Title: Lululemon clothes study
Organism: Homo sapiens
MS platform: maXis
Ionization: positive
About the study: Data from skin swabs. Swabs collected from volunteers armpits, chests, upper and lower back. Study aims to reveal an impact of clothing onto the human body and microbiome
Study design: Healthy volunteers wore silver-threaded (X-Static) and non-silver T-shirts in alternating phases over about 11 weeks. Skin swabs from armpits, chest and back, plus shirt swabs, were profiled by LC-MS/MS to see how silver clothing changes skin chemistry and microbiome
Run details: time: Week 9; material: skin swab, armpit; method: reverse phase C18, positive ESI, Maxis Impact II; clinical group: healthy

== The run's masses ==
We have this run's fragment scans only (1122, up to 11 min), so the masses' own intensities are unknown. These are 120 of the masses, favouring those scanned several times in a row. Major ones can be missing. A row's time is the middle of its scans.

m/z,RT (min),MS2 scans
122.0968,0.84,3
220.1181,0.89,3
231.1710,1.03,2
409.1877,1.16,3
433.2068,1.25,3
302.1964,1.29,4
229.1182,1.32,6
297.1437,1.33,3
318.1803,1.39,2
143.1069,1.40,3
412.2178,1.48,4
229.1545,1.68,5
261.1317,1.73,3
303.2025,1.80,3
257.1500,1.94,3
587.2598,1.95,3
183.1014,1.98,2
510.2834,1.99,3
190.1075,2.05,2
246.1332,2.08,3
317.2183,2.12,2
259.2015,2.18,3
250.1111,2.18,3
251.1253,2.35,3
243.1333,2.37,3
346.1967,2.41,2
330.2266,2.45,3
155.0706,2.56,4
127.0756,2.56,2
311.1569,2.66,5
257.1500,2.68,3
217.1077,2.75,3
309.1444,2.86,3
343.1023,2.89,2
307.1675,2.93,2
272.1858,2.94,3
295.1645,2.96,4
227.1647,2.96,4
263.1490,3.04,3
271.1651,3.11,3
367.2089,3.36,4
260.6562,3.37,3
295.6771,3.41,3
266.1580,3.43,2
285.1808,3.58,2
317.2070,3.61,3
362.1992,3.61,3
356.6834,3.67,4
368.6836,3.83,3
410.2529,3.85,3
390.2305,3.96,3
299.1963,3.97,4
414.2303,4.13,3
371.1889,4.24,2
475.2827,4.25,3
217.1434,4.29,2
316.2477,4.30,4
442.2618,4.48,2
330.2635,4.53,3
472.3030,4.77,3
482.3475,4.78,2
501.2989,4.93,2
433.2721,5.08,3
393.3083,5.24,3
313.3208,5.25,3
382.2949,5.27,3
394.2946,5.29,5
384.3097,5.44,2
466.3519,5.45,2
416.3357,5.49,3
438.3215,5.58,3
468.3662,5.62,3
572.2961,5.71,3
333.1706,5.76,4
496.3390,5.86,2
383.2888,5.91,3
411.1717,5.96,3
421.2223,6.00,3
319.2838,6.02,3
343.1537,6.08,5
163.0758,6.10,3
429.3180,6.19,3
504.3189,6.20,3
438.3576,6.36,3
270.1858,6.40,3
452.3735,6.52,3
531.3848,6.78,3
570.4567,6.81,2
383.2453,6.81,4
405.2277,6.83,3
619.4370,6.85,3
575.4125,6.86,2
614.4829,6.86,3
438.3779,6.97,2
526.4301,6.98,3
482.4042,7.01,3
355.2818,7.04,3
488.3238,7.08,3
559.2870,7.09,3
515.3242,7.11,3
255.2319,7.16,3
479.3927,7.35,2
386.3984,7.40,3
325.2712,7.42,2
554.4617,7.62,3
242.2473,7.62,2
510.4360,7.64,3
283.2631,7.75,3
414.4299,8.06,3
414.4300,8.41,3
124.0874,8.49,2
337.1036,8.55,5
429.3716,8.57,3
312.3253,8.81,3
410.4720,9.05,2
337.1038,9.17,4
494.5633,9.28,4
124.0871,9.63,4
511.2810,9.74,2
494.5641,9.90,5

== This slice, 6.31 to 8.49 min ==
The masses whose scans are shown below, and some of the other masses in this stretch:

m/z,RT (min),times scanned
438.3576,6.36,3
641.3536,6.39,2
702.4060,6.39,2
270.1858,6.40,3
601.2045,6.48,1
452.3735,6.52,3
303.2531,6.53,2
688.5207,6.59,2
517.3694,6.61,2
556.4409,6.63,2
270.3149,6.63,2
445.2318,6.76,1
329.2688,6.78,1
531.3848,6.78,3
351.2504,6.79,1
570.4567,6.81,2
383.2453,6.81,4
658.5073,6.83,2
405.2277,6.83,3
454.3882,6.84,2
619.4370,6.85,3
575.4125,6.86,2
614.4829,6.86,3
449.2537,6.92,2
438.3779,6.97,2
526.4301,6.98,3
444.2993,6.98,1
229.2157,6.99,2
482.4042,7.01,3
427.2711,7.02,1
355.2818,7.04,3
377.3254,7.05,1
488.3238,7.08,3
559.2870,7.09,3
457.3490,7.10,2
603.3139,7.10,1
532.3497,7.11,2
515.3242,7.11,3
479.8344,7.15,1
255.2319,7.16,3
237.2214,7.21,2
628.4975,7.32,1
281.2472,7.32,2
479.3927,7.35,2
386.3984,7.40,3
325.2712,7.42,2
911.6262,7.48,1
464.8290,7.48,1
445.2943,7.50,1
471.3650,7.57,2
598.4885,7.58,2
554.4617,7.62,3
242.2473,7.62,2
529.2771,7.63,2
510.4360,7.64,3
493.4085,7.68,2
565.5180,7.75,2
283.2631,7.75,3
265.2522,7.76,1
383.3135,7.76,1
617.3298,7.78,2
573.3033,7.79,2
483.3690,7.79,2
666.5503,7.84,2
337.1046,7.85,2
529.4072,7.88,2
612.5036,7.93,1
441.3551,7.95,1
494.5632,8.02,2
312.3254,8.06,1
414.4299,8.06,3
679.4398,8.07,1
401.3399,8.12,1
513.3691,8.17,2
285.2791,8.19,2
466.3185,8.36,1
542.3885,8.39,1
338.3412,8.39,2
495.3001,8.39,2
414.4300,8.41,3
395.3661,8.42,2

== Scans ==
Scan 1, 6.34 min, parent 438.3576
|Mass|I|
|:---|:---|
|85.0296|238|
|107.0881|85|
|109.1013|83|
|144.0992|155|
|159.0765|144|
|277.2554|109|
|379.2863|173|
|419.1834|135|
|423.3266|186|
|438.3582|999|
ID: Tentative composition C26H48NO4+.

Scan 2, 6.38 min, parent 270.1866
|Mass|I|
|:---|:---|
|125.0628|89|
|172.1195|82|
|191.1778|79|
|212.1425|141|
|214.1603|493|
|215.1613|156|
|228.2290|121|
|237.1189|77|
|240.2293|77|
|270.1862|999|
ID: Tentative composition C18H24NO+. A better scan would help confirm this.

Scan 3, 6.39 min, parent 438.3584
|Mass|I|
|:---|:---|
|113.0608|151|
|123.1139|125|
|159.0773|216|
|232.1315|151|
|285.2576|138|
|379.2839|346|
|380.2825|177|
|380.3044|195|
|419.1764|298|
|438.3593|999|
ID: Tentative composition C26H48NO4+. A better scan would help confirm this.

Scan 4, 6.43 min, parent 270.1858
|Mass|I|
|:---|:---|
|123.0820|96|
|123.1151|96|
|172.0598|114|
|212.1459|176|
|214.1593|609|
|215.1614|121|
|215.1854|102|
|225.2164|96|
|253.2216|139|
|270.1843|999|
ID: Tentative composition C18H24NO+.

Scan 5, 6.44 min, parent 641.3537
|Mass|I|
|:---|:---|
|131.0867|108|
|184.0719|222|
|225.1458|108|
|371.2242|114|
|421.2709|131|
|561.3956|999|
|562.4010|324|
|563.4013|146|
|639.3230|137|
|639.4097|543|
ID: Tentative composition C28H58NaO12S+. This ion alone may not settle the call. Confidence 0.69.
Peak formulas, by exact mass: 561.3956 C28H58NaO9+ (SO3 lost) | 225.1458 C11H22NaO3+ | 131.0867 C10H11+

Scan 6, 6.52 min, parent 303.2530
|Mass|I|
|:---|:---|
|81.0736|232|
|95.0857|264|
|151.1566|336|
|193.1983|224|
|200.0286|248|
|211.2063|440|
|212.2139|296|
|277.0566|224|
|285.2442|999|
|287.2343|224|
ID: A weak lead: MG 14:0, C17H34O4, [M+H]+. Much of the strong signal is not assigned to this ion.

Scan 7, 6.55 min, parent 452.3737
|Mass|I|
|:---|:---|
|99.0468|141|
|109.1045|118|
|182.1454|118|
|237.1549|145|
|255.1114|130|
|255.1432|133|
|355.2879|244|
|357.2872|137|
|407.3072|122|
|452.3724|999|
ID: Tentative composition C27H50NO4+.

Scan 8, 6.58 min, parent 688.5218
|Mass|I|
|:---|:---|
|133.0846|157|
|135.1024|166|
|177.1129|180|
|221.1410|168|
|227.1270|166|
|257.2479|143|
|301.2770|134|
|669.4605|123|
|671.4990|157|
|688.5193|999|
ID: Tentative composition C34H74NO12+. Confidence 0.58.
Peak formulas, by exact mass: 688.5193 C34H74NO12+ (precursor) | 671.4990 C34H71O12+ (NH3 lost) | 257.2479 C16H33O2+ | 227.1270 C12H19O4+ | 177.1129 C8H17O4+ | 135.1024 C6H15O3+ | 133.0846 C6H13O3+

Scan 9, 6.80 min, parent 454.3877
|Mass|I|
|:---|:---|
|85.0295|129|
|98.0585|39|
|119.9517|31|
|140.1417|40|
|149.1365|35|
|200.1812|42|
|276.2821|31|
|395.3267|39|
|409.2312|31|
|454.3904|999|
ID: Fragments with one fitting formula: 140.1417 C9H18N+, 85.0295 C4H5O2+. No confident formula. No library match.

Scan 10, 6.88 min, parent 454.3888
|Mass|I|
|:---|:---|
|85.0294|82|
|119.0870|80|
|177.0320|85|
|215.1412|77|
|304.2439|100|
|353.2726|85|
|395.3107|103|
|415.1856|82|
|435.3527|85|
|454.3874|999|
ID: acylcarnitine; CAR 20:1; C27H51NO4; [M+H]+.
Peak formulas, by exact mass: 454.3874 C27H52NO4+ (precursor) | 353.2726 C21H37O4+ (C6H15N lost) | 215.1412 C15H19O+ | 119.0870 C9H11+ | 85.0294 C4H5O2+

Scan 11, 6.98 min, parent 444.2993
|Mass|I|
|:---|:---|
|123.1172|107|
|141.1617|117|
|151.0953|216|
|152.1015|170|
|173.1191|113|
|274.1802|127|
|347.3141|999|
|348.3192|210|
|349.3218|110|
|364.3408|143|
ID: Composition C20H46NO7S+; not identified further. This ion alone may not settle the call. Confidence 0.97.
Peak formulas, by exact mass: 347.3141 C20H43O4+ (H3NO3S lost) | 173.1191 C9H17O3+ | 151.0953 C6H15O4+ | 123.1172 C9H15+

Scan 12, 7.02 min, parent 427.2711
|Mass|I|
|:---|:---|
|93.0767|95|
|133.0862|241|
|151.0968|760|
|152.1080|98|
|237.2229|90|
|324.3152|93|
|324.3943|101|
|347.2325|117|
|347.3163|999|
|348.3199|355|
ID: Likely 2-[2-(2-tetradecoxyethoxy)ethoxy]ethyl hydrogen sulfate, CCCCCCCCCCCCCCOCCOCCOCCOS(=O)(=O)O or a close isomer (C20H42O7S, [M+H]+). Confidence 0.71.
Peak formulas, by exact mass: 347.3163 C20H43O4+ (SO3 lost) | 151.0968 C6H15O4+ | 133.0862 C6H13O3+

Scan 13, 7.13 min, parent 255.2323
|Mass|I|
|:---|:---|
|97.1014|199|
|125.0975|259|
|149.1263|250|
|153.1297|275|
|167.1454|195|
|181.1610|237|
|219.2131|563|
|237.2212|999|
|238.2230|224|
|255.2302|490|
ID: Composition C16H31O2+; not identified further. Confidence 0.99.
Peak formulas, by exact mass: 255.2302 C16H31O2+ (precursor) | 237.2212 C16H29O+ (H2O lost) | 219.2131 C16H27+ (2 H2O lost) | 181.1610 C12H21O+ (C4H10O lost) | 125.0975 C8H13O+ (C8H18O lost) | 97.1014 C7H13+ (C9H18O2 lost)

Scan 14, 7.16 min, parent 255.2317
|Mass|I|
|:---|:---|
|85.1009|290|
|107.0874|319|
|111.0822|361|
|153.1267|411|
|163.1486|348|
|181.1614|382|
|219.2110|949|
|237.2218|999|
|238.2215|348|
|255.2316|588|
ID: Composition C16H31O2+; not identified further. Confidence 1.00.
Peak formulas, by exact mass: 255.2316 C16H31O2+ (precursor) | 237.2218 C16H29O+ (H2O lost) | 219.2110 C16H27+ (2 H2O lost) | 153.1267 C10H17O+ (C6H14O lost) | 111.0822 C7H11O+ (C9H20O lost) | 107.0874 C8H11+ | 85.1009 C6H13+ (C10H18O2 lost)

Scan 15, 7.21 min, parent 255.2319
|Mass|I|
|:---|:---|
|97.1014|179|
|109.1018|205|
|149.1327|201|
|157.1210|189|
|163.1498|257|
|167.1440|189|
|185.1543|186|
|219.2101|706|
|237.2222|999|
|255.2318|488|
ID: Composition C16H31O2+; not identified further. Confidence 1.00.
Peak formulas, by exact mass: 255.2318 C16H31O2+ (precursor) | 237.2222 C16H29O+ (H2O lost) | 219.2101 C16H27+ (2 H2O lost) | 185.1543 C11H21O2+ (C5H10 lost) | 167.1440 C11H19O+ (C5H12O lost) | 157.1210 C9H17O2+ (C7H14 lost) | 109.1018 C8H13+ (C8H18O2 lost) | 97.1014 C7H13+ (C9H18O2 lost)

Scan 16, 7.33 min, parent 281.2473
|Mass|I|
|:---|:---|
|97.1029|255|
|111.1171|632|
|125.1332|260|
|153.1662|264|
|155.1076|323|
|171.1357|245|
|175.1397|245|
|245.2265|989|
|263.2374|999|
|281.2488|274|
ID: Composition C18H33O2+; not identified further. Confidence 0.99.
Peak formulas, by exact mass: 281.2488 C18H33O2+ (precursor) | 263.2374 C18H31O+ (H2O lost) | 245.2265 C18H29+ (2 H2O lost) | 155.1076 C9H15O2+ (C9H18 lost) | 125.1332 C9H17+ (C9H16O2 lost) | 111.1171 C8H15+ (C10H18O2 lost) | 97.1029 C7H13+ (C11H20O2 lost)

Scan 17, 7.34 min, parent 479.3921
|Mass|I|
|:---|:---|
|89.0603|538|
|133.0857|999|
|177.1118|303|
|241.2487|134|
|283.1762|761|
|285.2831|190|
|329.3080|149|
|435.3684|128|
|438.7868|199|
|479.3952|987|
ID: Composition C26H55O7+; not identified further. Confidence 1.00. Class: Organooxygen compounds. May be an in-source fragment.
Peak formulas, by exact mass: 479.3952 C26H55O7+ (precursor) | 435.3684 C24H51O6+ (C2H4O lost) | 329.3080 C20H41O3+ (C6H14O4 lost) | 283.1762 C12H27O7+ (C14H28 lost)

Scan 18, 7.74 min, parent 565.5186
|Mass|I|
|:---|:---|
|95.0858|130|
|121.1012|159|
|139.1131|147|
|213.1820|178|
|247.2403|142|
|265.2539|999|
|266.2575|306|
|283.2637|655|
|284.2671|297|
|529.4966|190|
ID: Composition C36H69O4+; not identified further. Confidence 1.00.
Peak formulas, by exact mass: 529.4966 C36H65O2+ (2 H2O lost) | 283.2637 C18H35O2+ | 265.2539 C18H33O+ | 247.2403 C18H31+ | 139.1131 C9H15O+ | 121.1012 C9H13+ | 95.0858 C7H11+

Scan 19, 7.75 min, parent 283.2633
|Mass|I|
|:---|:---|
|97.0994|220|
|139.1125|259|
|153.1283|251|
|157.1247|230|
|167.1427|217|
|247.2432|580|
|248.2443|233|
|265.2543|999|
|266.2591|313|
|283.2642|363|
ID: Composition C18H35O2+; not identified further. Confidence 1.00.
Peak formulas, by exact mass: 283.2642 C18H35O2+ (precursor) | 265.2543 C18H33O+ (H2O lost) | 247.2432 C18H31+ (2 H2O lost) | 167.1427 C11H19O+ (C7H16O lost) | 153.1283 C10H17O+ (C8H18O lost) | 139.1125 C9H15O+ (C9H20O lost) | 97.0994 C7H13+ (C11H22O2 lost)

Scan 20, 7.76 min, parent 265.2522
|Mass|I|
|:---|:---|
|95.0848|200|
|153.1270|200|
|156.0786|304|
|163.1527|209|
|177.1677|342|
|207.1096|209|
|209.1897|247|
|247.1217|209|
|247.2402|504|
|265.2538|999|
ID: Ion C18H33O+, likely [M+H]+ of C18H32O; structure open.

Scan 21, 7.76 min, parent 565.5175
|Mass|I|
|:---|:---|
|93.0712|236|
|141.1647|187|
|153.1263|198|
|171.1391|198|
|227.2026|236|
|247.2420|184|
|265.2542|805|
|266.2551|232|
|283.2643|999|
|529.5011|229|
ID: Composition C36H69O4+; not identified further. Confidence 1.00.
Peak formulas, by exact mass: 529.5011 C36H65O2+ (2 H2O lost) | 283.2643 C18H35O2+ | 265.2542 C18H33O+ | 247.2420 C18H31+ | 227.2026 C14H27O2+ | 171.1391 C10H19O2+ | 153.1263 C10H17O+ | 141.1647 C10H21+ | 93.0712 C7H9+

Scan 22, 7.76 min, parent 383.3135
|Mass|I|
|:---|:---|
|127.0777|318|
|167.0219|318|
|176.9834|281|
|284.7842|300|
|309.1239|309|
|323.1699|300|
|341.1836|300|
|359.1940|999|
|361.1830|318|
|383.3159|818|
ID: Tentative composition C21H44NaO4+. This ion alone may not settle the call. Much of the strong signal is not assigned to this ion.

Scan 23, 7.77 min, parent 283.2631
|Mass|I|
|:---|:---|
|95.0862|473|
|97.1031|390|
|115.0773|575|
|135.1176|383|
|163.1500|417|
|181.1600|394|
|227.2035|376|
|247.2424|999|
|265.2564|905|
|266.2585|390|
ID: Composition C18H35O2+; not identified further. Confidence 0.99.
Peak formulas, by exact mass: 247.2424 C18H31+ (2 H2O lost) | 181.1600 C12H21O+ (C6H14O lost) | 135.1176 C10H15+ | 115.0773 C6H11O2+ (C12H24 lost) | 97.1031 C7H13+ (C11H22O2 lost) | 95.0862 C7H11+ (C11H24O2 lost)

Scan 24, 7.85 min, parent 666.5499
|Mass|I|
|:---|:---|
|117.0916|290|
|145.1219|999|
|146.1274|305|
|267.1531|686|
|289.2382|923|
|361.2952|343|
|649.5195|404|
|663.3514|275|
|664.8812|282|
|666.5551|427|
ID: Tentative composition C36H76NO9+. A better scan would help confirm this.

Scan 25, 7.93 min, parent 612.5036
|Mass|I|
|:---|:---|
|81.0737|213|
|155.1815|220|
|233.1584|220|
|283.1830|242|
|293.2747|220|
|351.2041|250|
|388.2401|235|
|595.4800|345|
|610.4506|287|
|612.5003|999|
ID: Tentative composition C32H70NO9+. A better scan would help confirm this.

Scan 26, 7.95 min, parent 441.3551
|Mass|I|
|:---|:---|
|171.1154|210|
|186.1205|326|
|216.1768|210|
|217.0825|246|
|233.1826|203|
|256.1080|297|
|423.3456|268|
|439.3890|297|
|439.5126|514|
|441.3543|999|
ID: Precursor loses H2O to 423.3456. No confident formula. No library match.

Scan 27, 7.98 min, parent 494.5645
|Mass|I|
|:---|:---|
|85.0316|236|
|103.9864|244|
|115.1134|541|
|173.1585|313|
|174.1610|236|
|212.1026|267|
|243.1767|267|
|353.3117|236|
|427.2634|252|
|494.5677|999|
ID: Tentative composition C34H72N+. A better scan would help confirm this. Much of the strong signal is not assigned to this ion.

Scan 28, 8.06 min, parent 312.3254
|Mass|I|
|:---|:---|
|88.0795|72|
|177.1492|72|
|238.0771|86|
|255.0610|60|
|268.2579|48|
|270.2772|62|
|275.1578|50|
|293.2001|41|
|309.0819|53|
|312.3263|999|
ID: Tentative composition C20H42NO+. A better scan would help confirm this.

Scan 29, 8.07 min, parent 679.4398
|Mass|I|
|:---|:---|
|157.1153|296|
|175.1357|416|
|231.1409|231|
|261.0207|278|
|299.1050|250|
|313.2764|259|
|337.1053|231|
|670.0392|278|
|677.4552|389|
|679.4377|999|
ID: Tentative composition C36H64NaO10+. This ion alone may not settle the call. Much of the strong signal is not assigned to this ion.

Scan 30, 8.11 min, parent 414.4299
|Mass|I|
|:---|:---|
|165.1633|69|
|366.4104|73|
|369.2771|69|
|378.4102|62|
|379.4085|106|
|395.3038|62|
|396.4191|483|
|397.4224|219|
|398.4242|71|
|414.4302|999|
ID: Tentative composition C26H56NO2+. Confidence 0.60.
Peak formulas, by exact mass: 414.4302 C26H56NO2+ (precursor) | 396.4191 C26H54NO+ (H2O lost) | 378.4102 C26H52N+ (2 H2O lost) | 366.4104 C25H52N+ (CH4O2 lost) | 165.1633 C12H21+

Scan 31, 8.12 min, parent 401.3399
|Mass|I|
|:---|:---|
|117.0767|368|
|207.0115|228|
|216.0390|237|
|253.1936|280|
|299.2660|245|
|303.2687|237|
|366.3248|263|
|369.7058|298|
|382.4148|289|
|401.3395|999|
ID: Tentative composition C27H45O2+. Much of the strong signal is not assigned to this ion.

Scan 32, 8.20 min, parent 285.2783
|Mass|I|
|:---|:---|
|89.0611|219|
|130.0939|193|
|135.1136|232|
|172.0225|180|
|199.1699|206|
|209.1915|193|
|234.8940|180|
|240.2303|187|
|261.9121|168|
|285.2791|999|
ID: Tentative composition C18H37O2+.

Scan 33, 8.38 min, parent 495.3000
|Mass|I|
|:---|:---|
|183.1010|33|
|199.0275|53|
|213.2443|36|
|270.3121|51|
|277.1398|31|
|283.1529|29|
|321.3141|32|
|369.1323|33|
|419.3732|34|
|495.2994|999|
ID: Composition C29H45NaO3P+; not identified further. This ion alone may not settle the call.

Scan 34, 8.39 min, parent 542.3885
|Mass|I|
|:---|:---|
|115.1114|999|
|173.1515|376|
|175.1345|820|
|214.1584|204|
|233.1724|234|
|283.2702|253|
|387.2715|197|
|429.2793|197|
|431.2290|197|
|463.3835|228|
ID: No confident formula. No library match.

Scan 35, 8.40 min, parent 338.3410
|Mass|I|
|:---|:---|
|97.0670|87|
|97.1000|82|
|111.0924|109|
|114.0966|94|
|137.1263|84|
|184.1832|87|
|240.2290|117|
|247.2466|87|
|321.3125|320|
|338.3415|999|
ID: Tentative composition C22H44NO+.

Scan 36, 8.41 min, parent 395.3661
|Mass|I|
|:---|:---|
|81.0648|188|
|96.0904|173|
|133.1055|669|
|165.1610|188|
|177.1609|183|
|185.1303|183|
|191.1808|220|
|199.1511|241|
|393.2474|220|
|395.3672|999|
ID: Tentative composition C29H47+. A better scan would help confirm this. Much of the strong signal is not assigned to this ion.

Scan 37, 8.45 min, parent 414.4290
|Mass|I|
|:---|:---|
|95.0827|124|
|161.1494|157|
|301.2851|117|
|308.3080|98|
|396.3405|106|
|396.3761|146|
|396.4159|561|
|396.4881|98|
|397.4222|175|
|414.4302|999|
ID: Tentative composition C26H56NO2+.

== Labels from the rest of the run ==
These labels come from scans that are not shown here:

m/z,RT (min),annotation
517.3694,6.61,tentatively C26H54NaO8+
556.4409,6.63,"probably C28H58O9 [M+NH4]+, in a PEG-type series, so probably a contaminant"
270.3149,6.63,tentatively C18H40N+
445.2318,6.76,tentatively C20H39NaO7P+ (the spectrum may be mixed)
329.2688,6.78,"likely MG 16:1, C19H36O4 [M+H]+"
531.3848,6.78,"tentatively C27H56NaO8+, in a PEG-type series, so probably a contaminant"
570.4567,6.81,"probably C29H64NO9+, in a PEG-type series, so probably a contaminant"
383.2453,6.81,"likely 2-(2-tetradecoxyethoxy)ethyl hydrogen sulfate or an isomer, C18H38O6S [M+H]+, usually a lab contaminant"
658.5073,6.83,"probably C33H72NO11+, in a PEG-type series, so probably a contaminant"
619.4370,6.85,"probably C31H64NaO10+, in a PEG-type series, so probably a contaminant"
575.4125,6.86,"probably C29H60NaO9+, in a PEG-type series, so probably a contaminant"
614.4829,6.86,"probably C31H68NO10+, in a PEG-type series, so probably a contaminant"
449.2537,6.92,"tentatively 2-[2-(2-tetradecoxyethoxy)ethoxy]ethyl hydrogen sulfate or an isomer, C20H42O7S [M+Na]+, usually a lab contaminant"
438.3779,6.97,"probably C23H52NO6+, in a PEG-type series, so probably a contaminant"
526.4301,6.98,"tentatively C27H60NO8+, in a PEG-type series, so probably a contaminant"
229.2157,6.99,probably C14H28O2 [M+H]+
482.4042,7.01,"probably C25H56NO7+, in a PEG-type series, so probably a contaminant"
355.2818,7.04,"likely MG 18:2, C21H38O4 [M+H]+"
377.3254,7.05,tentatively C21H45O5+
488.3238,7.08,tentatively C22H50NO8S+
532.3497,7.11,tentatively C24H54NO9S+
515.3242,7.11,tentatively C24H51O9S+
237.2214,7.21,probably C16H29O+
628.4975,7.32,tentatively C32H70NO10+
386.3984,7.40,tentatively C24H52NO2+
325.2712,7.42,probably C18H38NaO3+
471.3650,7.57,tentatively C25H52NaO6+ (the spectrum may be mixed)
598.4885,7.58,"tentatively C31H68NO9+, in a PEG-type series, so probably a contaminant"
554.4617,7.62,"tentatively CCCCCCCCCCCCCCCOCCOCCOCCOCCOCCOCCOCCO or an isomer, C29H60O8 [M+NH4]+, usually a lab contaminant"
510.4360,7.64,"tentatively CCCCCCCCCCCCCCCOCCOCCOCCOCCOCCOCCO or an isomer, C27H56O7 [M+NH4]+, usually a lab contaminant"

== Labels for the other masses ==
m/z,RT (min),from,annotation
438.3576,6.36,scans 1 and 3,tentatively C26H48NO4+
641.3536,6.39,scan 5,tentatively C28H58NaO12S+
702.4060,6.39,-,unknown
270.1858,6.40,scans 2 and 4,tentatively C18H24NO+
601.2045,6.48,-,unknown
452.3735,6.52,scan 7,tentatively C27H50NO4+
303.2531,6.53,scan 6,"tentatively MG 14:0, C17H34O4 [M+H]+ (the spectrum may be mixed)"
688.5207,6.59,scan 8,"tentatively C34H74NO12+, in a PEG-type series, so probably a contaminant"
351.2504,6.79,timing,probably [M+Na]+ of the molecule that gives 329.2688 (likely MG 16:1)
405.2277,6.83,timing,"probably [M+Na]+ of the molecule that gives 383.2453 (C18H38O6S), usually a lab contaminant"
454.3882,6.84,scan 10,"CAR 20:1, C27H51NO4 [M+H]+"
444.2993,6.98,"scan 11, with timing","probably [M+NH4]+ of the molecule that gives 427.2711 (C20H42O7S), usually a lab contaminant"
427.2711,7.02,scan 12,"likely 2-[2-(2-tetradecoxyethoxy)ethoxy]ethyl hydrogen sulfate or an isomer, C20H42O7S [M+H]+, usually a lab contaminant"
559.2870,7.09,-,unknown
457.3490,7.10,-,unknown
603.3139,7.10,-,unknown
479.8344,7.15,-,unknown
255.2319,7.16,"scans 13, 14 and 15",C16H31O2+
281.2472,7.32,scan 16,C18H33O2+
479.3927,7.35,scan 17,C26H55O7+
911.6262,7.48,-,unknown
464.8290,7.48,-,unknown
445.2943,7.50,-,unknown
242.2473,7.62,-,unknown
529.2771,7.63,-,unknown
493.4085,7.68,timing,"probably [M+H]+ of the molecule that gives 510.4360 (tentatively CCCCCCCCCCCCCCCOCCOCCOCCOCCOCCOCCO or an isomer), usually a lab contaminant"
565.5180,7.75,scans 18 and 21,C36H69O4+
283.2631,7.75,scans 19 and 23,C18H35O2+
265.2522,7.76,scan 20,probably C18H32O [M+H]+
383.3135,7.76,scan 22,tentatively C21H44NaO4+ (the spectrum may be mixed)
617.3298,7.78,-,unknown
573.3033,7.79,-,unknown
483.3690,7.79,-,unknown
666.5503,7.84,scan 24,tentatively C36H76NO9+
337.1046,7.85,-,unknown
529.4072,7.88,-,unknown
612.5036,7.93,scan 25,tentatively C32H70NO9+
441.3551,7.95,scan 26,unknown
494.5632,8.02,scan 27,tentatively C34H72N+ (the spectrum may be mixed)
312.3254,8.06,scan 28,tentatively C20H42NO+
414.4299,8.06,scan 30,tentatively C26H56NO2+
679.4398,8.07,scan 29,tentatively C36H64NaO10+ (the spectrum may be mixed)
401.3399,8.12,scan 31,tentatively C27H45O2+ (the spectrum may be mixed)
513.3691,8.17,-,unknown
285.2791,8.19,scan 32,tentatively C18H37O2+
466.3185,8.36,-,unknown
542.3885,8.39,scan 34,unknown
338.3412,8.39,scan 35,tentatively C22H44NO+
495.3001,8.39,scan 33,probably C29H45NaO3P+
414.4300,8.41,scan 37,tentatively C26H56NO2+
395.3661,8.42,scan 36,tentatively C29H47+ (the spectrum may be mixed)

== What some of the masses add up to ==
- At 6.78 min, 2 masses probably come from one molecule, likely MG 16:1 (C19H36O4): 329.2688 [M+H]+ and 351.2504 [M+Na]+.
- At 6.81 min, 2 masses probably come from one molecule, likely 2-(2-tetradecoxyethoxy)ethyl hydrogen sulfate or an isomer (C18H38O6S), usually a lab contaminant: 383.2453 [M+H]+ and 405.2277 [M+Na]+.
- At 7.02 min, 2 masses probably come from one molecule, likely 2-[2-(2-tetradecoxyethoxy)ethoxy]ethyl hydrogen sulfate or an isomer (C20H42O7S), usually a lab contaminant: 427.2711 [M+H]+ and 444.2993 [M+NH4]+.
- At 7.64 min, 2 masses probably come from one molecule, tentatively CCCCCCCCCCCCCCCOCCOCCOCCOCCOCCOCCO or an isomer (C27H56O7), usually a lab contaminant: 510.4360 [M+NH4]+ and 493.4085 [M+H]+.